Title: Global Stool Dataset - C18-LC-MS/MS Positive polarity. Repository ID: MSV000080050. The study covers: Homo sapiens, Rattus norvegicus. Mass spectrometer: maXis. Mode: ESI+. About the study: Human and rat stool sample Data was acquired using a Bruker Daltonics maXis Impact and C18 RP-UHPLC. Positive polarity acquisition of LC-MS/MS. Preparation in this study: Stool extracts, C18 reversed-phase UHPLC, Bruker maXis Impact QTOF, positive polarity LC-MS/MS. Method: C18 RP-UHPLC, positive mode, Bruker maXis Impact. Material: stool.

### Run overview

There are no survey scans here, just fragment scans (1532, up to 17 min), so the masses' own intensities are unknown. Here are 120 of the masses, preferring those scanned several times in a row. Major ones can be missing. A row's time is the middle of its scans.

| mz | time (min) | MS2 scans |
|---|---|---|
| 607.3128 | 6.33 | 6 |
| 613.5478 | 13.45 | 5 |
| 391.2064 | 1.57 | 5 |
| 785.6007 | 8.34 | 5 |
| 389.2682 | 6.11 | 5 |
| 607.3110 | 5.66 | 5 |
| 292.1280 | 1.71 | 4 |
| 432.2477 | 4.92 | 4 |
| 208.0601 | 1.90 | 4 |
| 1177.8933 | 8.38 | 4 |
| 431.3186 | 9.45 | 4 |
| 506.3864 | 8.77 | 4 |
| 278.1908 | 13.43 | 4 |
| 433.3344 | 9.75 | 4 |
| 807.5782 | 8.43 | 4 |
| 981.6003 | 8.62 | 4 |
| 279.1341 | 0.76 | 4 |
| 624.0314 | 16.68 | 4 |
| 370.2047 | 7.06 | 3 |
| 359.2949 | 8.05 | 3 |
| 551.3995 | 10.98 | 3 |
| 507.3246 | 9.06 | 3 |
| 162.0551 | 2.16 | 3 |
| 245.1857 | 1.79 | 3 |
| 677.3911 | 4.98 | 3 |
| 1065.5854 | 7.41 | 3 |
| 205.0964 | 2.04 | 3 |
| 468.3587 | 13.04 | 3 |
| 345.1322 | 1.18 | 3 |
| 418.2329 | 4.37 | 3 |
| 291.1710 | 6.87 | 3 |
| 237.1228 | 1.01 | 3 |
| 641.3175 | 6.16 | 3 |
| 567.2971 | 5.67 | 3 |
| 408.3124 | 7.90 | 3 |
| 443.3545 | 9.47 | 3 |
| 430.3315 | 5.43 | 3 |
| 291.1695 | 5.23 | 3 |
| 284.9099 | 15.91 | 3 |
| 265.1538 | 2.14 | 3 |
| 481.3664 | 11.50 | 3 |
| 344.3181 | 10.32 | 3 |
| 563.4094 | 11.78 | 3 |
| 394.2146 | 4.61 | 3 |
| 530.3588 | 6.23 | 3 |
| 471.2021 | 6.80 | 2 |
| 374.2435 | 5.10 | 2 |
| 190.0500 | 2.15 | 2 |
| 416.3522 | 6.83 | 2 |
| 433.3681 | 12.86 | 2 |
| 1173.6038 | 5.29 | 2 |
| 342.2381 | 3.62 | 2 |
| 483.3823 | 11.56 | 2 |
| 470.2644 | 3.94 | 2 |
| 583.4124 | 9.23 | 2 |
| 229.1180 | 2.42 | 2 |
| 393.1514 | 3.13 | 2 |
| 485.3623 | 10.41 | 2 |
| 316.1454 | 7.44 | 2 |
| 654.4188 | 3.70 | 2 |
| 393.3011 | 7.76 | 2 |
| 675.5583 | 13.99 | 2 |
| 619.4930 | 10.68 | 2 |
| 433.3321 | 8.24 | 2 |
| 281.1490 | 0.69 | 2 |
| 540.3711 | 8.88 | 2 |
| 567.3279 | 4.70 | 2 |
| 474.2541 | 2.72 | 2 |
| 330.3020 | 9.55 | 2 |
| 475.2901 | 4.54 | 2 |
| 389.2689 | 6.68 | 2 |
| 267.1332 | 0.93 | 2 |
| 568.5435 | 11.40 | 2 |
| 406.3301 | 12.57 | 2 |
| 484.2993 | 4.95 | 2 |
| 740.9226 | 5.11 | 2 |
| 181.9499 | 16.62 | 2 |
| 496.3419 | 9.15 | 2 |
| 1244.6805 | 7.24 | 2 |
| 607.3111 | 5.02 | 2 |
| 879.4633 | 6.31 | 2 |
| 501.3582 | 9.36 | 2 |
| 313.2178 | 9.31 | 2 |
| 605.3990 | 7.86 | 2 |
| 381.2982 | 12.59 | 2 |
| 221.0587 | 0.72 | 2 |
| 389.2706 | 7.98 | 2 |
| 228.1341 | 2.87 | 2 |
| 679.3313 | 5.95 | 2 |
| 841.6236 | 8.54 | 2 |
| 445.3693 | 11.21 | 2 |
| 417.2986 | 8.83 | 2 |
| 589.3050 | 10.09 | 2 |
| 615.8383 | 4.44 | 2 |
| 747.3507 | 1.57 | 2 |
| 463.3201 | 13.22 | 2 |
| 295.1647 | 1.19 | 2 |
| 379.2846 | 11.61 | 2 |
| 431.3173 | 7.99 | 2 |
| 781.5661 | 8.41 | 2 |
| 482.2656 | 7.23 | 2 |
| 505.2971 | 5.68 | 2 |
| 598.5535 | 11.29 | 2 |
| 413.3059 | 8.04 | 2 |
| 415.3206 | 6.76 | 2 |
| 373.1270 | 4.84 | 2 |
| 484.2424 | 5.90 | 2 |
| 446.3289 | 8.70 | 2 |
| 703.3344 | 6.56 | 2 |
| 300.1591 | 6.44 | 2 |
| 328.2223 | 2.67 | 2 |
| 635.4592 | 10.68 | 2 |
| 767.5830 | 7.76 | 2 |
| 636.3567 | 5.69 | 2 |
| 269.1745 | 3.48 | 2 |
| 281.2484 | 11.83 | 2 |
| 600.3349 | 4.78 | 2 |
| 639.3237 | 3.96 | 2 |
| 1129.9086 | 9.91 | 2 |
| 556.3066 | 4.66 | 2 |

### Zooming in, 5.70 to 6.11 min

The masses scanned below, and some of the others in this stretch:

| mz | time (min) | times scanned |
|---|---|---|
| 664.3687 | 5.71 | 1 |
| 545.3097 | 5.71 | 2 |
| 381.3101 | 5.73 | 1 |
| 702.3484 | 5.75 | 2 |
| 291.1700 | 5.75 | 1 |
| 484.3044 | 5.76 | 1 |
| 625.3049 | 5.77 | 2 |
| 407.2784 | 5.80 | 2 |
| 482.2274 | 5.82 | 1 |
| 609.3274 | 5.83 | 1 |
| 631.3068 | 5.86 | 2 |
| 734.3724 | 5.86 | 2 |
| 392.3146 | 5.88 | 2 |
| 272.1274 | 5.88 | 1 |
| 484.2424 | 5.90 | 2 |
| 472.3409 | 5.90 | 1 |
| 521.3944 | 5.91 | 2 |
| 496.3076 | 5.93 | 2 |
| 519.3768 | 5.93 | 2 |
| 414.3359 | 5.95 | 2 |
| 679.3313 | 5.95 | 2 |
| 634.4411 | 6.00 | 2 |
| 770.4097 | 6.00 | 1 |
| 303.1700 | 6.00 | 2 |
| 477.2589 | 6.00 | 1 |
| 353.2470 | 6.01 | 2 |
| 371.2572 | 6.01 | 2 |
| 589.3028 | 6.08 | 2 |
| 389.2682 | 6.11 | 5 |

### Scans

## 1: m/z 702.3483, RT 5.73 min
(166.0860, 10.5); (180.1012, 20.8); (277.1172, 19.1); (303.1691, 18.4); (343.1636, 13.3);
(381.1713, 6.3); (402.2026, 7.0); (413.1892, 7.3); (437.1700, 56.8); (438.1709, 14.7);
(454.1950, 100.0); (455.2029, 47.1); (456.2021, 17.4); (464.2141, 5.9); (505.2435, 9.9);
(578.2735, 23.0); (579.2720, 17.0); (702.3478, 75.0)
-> Candidate ion formulas, none certain: C37H52NO12+, score 0.10.

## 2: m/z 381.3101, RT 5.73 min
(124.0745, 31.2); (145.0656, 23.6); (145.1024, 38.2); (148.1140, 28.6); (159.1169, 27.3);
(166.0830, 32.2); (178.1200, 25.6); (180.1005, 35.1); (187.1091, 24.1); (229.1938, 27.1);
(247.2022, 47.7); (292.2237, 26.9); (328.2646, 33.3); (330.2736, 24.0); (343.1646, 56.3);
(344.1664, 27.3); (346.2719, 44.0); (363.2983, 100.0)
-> Ion formula probably C22H41N2O3+. This scan alone may not settle the call. Estimated probability 0.73.
Assigned peaks: 124.0745: C7H10NO+; 145.0656: C10H9O+; 145.1024: C11H13+; 148.1140: C10H14N+; 159.1169: C12H15+; 180.1005: C10H14NO2+; 187.1091: C8H15N2O3+; 229.1938: C12H25N2O2+; 247.2022: C12H27N2O3+; 292.2237: C18H30NO2+ (loss of C4H11NO); 328.2646: C22H34NO+ (loss of 2 H2O + NH3); 346.2719: C22H36NO2+ (loss of H2O + NH3); 363.2983: C22H39N2O2+ (loss of H2O)

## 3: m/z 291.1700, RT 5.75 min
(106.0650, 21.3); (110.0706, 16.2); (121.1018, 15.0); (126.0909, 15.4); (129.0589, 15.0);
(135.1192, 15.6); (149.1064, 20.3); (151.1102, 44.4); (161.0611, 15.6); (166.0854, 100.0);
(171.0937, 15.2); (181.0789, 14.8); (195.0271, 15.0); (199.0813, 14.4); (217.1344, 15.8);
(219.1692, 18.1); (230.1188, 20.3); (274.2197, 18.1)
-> Ion formula probably C16H23N2O3+. This scan alone may not settle the call. Estimated probability 0.69.
Assigned peaks: 106.0650: C7H8N+; 121.1018: C9H13+; 126.0909: C7H12NO+; 149.1064: C9H13N2+; 151.1102: C10H15O+; 161.0611: C10H9O2+; 166.0854: C9H12NO2+; 171.0937: C11H11N2+; 217.1344: C13H17N2O+ (loss of C3H6O2); 230.1188: C14H16NO2+ (loss of C2H7NO)

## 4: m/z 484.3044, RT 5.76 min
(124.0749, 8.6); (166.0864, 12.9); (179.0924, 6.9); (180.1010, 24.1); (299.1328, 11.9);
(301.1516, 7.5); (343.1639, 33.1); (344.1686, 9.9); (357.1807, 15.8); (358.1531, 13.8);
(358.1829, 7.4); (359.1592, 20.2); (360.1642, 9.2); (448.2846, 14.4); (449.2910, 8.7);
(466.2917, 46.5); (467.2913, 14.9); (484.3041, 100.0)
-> Ion formula probably C29H42NO5+. This scan alone may not settle the call.

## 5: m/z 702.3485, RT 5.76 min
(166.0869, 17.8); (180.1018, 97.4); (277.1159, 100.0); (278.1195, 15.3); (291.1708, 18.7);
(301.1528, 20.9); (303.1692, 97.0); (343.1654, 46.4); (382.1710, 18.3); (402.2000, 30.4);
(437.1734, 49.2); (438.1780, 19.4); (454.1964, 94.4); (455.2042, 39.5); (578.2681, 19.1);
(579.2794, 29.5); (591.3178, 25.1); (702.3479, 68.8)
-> Candidate ion formulas, none certain: C44H48NO7+, score 0.08; C37H52NO12+, score 0.08.

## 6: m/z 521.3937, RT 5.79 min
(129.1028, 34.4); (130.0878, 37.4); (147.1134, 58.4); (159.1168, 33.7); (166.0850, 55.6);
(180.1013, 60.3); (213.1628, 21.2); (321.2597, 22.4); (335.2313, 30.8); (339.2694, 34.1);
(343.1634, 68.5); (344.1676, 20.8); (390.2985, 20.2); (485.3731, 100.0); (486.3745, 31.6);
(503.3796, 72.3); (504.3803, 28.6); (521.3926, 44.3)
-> Ion formula probably C30H53N2O5+. Estimated probability 0.88. Likely class: Steroids and steroid derivatives.
Assigned peaks: 129.1028: C6H13N2O+; 130.0878: C6H12NO2+; 147.1134: C6H15N2O2+; 159.1168: C12H15+; 166.0850: C9H12NO2+; 180.1013: C10H14NO2+; 213.1628: C16H21+; 335.2313: C19H31N2O3+; 390.2985: C24H40NO3+; 485.3731: C30H49N2O3+ (loss of 2 H2O); 503.3796: C30H51N2O4+ (loss of H2O); 521.3926: C30H53N2O5+ (precursor)

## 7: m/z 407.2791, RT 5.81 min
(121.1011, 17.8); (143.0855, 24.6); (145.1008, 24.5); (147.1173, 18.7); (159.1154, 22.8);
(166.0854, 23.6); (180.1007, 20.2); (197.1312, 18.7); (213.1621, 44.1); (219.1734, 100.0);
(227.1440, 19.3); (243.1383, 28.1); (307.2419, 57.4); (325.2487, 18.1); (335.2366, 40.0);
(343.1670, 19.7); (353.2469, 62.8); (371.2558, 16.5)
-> Likely 3-alpha-7-beta-12-keto, CC(CCC(=O)O)C1CCC2C3C(O)CC4CC(O)CCC4(C)C3CC(=O)C12C or a close isomer (C24H38O5, [M+H]+). Estimated probability 0.90. Likely class: Steroids and steroid derivatives.
Assigned peaks: 121.1011: C9H13+; 143.0855: C11H11+; 145.1008: C11H13+; 147.1173: C11H15+; 159.1154: C12H15+; 197.1312: C15H17+; 213.1621: C16H21+; 219.1734: C15H23O+; 307.2419: C23H31+; 335.2366: C24H31O+; 353.2469: C24H33O2+ (loss of 3 H2O); 371.2558: C24H35O3+ (loss of 2 H2O)
Possible structures for C24H38O5 [M+H]+ (probability): 3-alpha-7-beta-12-keto, CC(CCC(=O)O)C1CCC2C3C(O)CC4CC(O)CCC4(C)C3CC(=O)C12C, p=45%; CC(CCC(=O)O)C1CC(=O)C2C3CCC4CC(O)CCC4(C)C3CC(O)C12C, p=5%; none of these, p=50%

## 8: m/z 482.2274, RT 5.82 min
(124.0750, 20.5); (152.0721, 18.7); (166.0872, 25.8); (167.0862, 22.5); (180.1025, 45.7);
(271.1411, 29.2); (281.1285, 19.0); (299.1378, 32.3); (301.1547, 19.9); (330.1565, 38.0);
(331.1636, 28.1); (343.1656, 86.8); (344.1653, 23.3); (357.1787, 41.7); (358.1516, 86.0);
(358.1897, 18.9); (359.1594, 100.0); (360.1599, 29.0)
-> Ion C26H32N3O6+, likely [M+H]+ of C26H31N3O6; structure open. This scan alone may not settle the call. Estimated probability 0.70.
Assigned peaks: 124.0750: C7H10NO+; 152.0721: C8H10NO2+; 166.0872: C9H12NO2+; 167.0862: C13H11+; 180.1025: C10H14NO2+; 281.1285: C17H17N2O2+; 299.1378: C17H19N2O3+; 301.1547: C17H21N2O3+; 331.1636: C18H23N2O4+; 344.1653: C23H22NO2+; 357.1787: C20H25N2O4+; 358.1897: C23H24N3O+; 359.1594: C19H23N2O5+

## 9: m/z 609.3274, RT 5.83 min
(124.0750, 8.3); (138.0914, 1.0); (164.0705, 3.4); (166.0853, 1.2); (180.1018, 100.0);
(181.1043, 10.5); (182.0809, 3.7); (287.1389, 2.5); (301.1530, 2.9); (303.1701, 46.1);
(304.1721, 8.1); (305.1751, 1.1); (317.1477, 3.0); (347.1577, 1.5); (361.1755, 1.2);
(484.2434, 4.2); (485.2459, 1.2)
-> Ion C33H45N4O7+, likely [M+H]+ of C33H44N4O7; structure open. Estimated probability 0.87. Likely class: Tetrapyrroles and derivatives.
Assigned peaks: 124.0750: C7H10NO+; 180.1018: C10H14NO2+; 303.1701: C17H23N2O3+

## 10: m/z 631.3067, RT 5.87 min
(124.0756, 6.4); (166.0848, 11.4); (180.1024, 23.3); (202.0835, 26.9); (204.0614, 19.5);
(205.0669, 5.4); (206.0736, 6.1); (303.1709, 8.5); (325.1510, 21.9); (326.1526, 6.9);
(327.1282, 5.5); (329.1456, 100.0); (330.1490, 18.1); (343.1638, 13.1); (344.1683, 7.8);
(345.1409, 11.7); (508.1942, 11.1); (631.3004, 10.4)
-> Elutes with scan 9, and together they fit one molecule, C33H44N4O7, as [M+H]+ there and [M+Na]+ here. So this ion is probably C33H44N4NaO7+.
Assigned peaks: 124.0756: C7H10NO+; 180.1024: C10H14NO2+

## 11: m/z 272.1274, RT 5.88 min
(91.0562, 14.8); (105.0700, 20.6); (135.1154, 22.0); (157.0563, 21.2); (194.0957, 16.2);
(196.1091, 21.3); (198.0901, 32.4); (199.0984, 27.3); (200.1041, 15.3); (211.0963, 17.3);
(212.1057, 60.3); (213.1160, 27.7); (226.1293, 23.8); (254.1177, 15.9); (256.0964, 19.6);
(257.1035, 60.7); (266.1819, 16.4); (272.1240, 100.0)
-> Candidate ion formulas, none certain: C9H23NO6P+, score 0.56. Top candidate: [M+H]+ of C9H22NO6P. Assuming C9H23NO6P+: assigned product ions: 256.0964 C8H19NO6P+, 254.1177 C9H21NO5P+, 212.1057 C7H19NO4P+, 200.1041 C6H19NO4P+, 198.0901 C6H17NO4P+, 196.1091 C7H19NO3P+, 194.0957 C7H17NO3P+, 105.0700 C8H9+. Losses from the precursor: H2O to 254.1177, C2H4O2 to 212.1057.

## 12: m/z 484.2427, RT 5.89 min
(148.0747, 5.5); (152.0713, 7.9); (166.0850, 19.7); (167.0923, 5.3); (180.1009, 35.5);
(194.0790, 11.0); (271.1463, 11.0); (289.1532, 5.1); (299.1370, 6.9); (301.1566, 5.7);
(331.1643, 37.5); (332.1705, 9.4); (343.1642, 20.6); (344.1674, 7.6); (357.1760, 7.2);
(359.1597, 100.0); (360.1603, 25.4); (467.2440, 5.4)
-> Ion C26H34N3O6+, likely [M+H]+ of C26H33N3O6; structure open. Estimated probability 0.91. Likely class: Tetrapyrroles and derivatives.
Assigned peaks: 148.0747: C9H10NO+; 152.0713: C8H10NO2+; 166.0850: C9H12NO2+; 167.0923: C6H15O5+; 180.1009: C10H14NO2+; 289.1532: C16H21N2O3+; 299.1370: C17H19N2O3+; 331.1643: C18H23N2O4+; 343.1642: C19H23N2O4+; 359.1597: C19H23N2O5+

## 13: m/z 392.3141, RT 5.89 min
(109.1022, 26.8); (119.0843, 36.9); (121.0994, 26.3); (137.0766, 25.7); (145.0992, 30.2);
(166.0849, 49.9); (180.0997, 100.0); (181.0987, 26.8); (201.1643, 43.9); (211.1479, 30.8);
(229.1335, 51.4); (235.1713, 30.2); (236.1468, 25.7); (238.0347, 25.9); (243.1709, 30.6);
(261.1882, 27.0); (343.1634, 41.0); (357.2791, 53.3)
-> The ion is C24H42NO3+. This scan alone may not settle the call. Much of the strong signal is not assigned to this ion.

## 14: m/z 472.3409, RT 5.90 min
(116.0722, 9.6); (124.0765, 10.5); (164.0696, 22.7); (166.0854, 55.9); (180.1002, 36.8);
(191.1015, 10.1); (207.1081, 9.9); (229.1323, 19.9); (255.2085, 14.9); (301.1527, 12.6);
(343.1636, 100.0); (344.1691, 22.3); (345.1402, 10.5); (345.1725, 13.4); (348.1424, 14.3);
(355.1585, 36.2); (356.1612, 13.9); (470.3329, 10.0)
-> Ion formula probably C29H46NO4+. This scan alone may not settle the call. Much of the strong signal is not assigned to this ion.

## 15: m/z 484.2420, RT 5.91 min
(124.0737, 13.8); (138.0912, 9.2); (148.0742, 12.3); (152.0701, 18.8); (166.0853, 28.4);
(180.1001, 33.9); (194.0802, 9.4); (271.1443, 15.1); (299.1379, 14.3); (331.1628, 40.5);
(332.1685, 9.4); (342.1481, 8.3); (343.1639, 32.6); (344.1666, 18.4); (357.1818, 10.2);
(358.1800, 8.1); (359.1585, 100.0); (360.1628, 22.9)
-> Ion C26H34N3O6+, likely [M+H]+ of C26H33N3O6; structure open. Estimated probability 0.89. Likely class: Tetrapyrroles and derivatives.
Assigned peaks: 138.0912: C8H12NO+; 148.0742: C9H10NO+; 152.0701: C8H10NO2+; 166.0853: C9H12NO2+; 180.1001: C10H14NO2+; 194.0802: C10H12NO3+; 271.1443: C16H19N2O2+; 299.1379: C17H19N2O3+; 331.1628: C18H23N2O4+; 343.1639: C19H23N2O4+; 344.1666: C23H22NO2+; 359.1585: C19H23N2O5+

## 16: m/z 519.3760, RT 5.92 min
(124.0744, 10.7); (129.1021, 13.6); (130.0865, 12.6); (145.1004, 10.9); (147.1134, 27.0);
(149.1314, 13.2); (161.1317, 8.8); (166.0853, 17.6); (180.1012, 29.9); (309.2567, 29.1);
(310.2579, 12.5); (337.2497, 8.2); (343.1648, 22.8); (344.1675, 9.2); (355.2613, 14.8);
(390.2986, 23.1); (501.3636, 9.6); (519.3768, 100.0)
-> Candidate ion formulas, none certain: C30H51N2O5+, score 0.14. Losses from the precursor: H2O to 501.3636.

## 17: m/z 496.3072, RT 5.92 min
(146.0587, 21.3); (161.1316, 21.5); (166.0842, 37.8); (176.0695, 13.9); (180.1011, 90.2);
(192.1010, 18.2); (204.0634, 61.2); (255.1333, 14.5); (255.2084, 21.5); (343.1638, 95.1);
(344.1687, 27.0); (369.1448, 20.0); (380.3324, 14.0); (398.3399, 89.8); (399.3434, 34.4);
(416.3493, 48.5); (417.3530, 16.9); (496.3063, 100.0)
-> Ion C27H46NO5S+, likely [M+H]+ of C27H45NO5S; structure open. Estimated probability 0.89. Likely class: Steroids and steroid derivatives. This scan alone may not settle the call.
Assigned peaks: 146.0587: C9H8NO+; 161.1316: C12H17+; 176.0695: C10H10NO2+; 180.1011: C10H14NO2+; 192.1010: C11H14NO2+; 204.0634: C11H10NO3+; 255.2084: C19H27+; 380.3324: C24H46NS+; 398.3399: C27H44NO+ (loss of H2O4S); 416.3493: C27H46NO2+ (loss of SO3); 496.3063: C27H46NO5S+ (precursor)
Possible structures for C27H45NO5S [M+H]+ (probability): CC1CCC2(NC1)OC1CC3C4CCC5CC(OS(=O)(=O)O)CCC5(C)C4CCC3(C)C1C2C (in silico), p=15%; none of these, p=85%

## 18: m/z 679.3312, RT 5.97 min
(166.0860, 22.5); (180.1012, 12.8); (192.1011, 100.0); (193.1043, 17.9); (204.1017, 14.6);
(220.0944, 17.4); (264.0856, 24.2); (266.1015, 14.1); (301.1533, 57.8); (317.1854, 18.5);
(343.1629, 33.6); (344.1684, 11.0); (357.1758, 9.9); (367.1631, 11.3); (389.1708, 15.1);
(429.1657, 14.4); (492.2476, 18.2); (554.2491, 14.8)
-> Ion formula probably C34H48N4NaO9+. This ion alone may not settle the call. Estimated probability 0.63.
Assigned peaks: 166.0860: C9H12NO2+

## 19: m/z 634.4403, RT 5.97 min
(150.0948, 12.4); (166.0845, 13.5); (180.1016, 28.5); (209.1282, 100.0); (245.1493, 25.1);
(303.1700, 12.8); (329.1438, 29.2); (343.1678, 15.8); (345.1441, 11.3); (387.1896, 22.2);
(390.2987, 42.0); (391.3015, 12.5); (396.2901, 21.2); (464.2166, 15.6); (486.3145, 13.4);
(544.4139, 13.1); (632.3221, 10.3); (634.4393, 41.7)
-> Unknown.

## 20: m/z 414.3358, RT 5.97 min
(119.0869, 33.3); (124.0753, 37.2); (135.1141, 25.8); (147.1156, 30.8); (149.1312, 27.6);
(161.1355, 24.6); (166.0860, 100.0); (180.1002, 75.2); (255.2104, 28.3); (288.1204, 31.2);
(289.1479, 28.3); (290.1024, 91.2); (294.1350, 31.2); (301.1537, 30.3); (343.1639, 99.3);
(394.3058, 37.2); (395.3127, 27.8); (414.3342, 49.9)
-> Ion formula probably C27H44NO2+. This scan alone may not settle the call. Much of the strong signal is not assigned to this ion.

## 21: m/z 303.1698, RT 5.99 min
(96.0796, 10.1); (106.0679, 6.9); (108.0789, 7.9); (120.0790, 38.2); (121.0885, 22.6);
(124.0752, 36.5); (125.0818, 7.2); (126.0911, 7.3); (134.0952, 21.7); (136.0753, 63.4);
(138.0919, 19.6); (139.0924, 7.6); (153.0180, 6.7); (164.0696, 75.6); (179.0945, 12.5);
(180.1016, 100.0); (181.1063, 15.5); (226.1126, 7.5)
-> Ion formula probably C17H23N2O3+. This scan alone may not settle the call. Estimated probability 0.68.
Assigned peaks: 96.0796: C6H10N+; 108.0789: C7H10N+; 120.0790: C8H10N+; 124.0752: C7H10NO+; 126.0911: C7H12NO+; 134.0952: C9H12N+; 136.0753: C8H10NO+; 138.0919: C8H12NO+; 164.0696: C9H10NO2+; 180.1016: C10H14NO2+

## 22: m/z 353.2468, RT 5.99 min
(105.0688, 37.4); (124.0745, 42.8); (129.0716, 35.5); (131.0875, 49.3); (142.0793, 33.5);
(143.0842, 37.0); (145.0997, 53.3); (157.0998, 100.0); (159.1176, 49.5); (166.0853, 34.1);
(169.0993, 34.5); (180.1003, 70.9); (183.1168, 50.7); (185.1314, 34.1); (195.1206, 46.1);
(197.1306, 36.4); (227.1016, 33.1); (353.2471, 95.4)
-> Ion formula probably C24H33O2+. Estimated probability 0.54.
Assigned peaks: 105.0688: C8H9+; 129.0716: C10H9+; 131.0875: C10H11+; 143.0842: C11H11+; 145.0997: C11H13+; 157.0998: C12H13+; 159.1176: C12H15+; 169.0993: C13H13+; 183.1168: C14H15+; 185.1314: C14H17+; 197.1306: C15H17+; 353.2471: C24H33O2+ (precursor)

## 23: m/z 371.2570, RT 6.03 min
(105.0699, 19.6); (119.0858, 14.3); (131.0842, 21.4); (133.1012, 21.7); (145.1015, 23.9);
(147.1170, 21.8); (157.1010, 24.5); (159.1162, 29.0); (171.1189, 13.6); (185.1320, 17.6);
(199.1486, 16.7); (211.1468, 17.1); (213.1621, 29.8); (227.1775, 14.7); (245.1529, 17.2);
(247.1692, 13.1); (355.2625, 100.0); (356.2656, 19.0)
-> The ion is C24H35O3+. Estimated probability 1.00. Likely class: Steroids and steroid derivatives.
Assigned peaks: 105.0699: C8H9+; 119.0858: C9H11+; 131.0842: C10H11+; 133.1012: C10H13+; 145.1015: C11H13+; 147.1170: C11H15+; 157.1010: C12H13+; 159.1162: C12H15+; 171.1189: C13H15+; 185.1320: C14H17+; 199.1486: C15H19+; 211.1468: C16H19+; 213.1621: C16H21+; 227.1775: C17H23+; 245.1529: C16H21O2+; 247.1692: C16H23O2+

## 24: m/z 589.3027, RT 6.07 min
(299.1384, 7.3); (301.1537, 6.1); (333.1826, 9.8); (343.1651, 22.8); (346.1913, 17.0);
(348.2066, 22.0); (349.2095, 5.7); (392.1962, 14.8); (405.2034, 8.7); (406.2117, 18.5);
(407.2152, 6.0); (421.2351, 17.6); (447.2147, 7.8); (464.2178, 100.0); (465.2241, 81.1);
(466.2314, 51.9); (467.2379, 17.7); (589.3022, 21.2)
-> Ion C33H41N4O6+, likely [M+H]+ of C33H40N4O6; structure open. Estimated probability 0.87. Likely class: Tetrapyrroles and derivatives.
Assigned peaks: 346.1913: C22H24N3O+; 348.2066: C22H26N3O+; 392.1962: C23H26N3O3+; 406.2117: C24H28N3O3+; 447.2147: C28H31O5+; 465.2241: C28H33O6+; 466.2314: C26H32N3O5+; 589.3022: C33H41N4O6+ (precursor)
Possible structures for C33H40N4O6 [M+H]+ (probability): CC=C1C(=CC2=NC(=Cc3[nH]c(CC4NC(=O)C(CC)=C4C)c(C)c3CCC(=O)O)C(CCC(=O)O)=C2C)NC(=O)C1C (in silico), p=13%; none of these, p=87%

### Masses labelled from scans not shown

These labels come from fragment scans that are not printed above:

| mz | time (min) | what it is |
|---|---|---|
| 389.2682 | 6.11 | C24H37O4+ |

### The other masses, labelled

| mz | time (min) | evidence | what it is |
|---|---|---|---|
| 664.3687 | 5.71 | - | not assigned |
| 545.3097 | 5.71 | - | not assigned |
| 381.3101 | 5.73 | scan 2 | tentatively C22H41N2O3+ |
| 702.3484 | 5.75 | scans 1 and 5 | not assigned |
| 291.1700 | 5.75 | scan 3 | tentatively C16H23N2O3+ |
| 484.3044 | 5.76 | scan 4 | tentatively C29H42NO5+ |
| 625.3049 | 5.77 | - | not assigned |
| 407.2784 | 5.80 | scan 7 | likely 3-alpha-7-beta-12-keto or an isomer, C24H38O5 [M+H]+ |
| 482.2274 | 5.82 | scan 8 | probably C26H31N3O6 [M+H]+ |
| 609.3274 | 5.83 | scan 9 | probably C33H44N4O7 [M+H]+ |
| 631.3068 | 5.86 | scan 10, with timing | probably [M+Na]+ of the molecule that gives 609.3274 (C33H44N4O7) |
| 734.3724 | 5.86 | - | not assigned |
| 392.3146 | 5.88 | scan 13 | probably C24H42NO3+ (the spectrum may be mixed) |
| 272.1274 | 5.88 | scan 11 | not assigned |
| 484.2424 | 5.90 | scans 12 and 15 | probably C26H33N3O6 [M+H]+ |
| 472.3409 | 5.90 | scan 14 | tentatively C29H46NO4+ (the spectrum may be mixed) |
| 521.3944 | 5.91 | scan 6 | tentatively C30H53N2O5+ |
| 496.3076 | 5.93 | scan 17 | probably C27H45NO5S [M+H]+ |
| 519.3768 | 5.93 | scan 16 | not assigned |
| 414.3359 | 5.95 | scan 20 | tentatively C27H44NO2+ (the spectrum may be mixed) |
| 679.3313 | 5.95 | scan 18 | tentatively C34H48N4NaO9+ |
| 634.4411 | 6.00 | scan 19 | not assigned |
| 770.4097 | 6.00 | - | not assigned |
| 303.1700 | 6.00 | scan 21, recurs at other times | tentatively C17H23N2O3+ (perhaps background, or a peak's tail) |
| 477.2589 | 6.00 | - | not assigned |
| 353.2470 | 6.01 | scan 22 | tentatively C24H33O2+ |
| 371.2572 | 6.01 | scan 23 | C24H35O3+ |
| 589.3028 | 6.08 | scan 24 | probably C33H40N4O6 [M+H]+ |

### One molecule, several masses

- At 5.83 min, 2 masses probably come from one molecule, C33H44N4O7: 609.3274 [M+H]+ and 631.3068 [M+Na]+.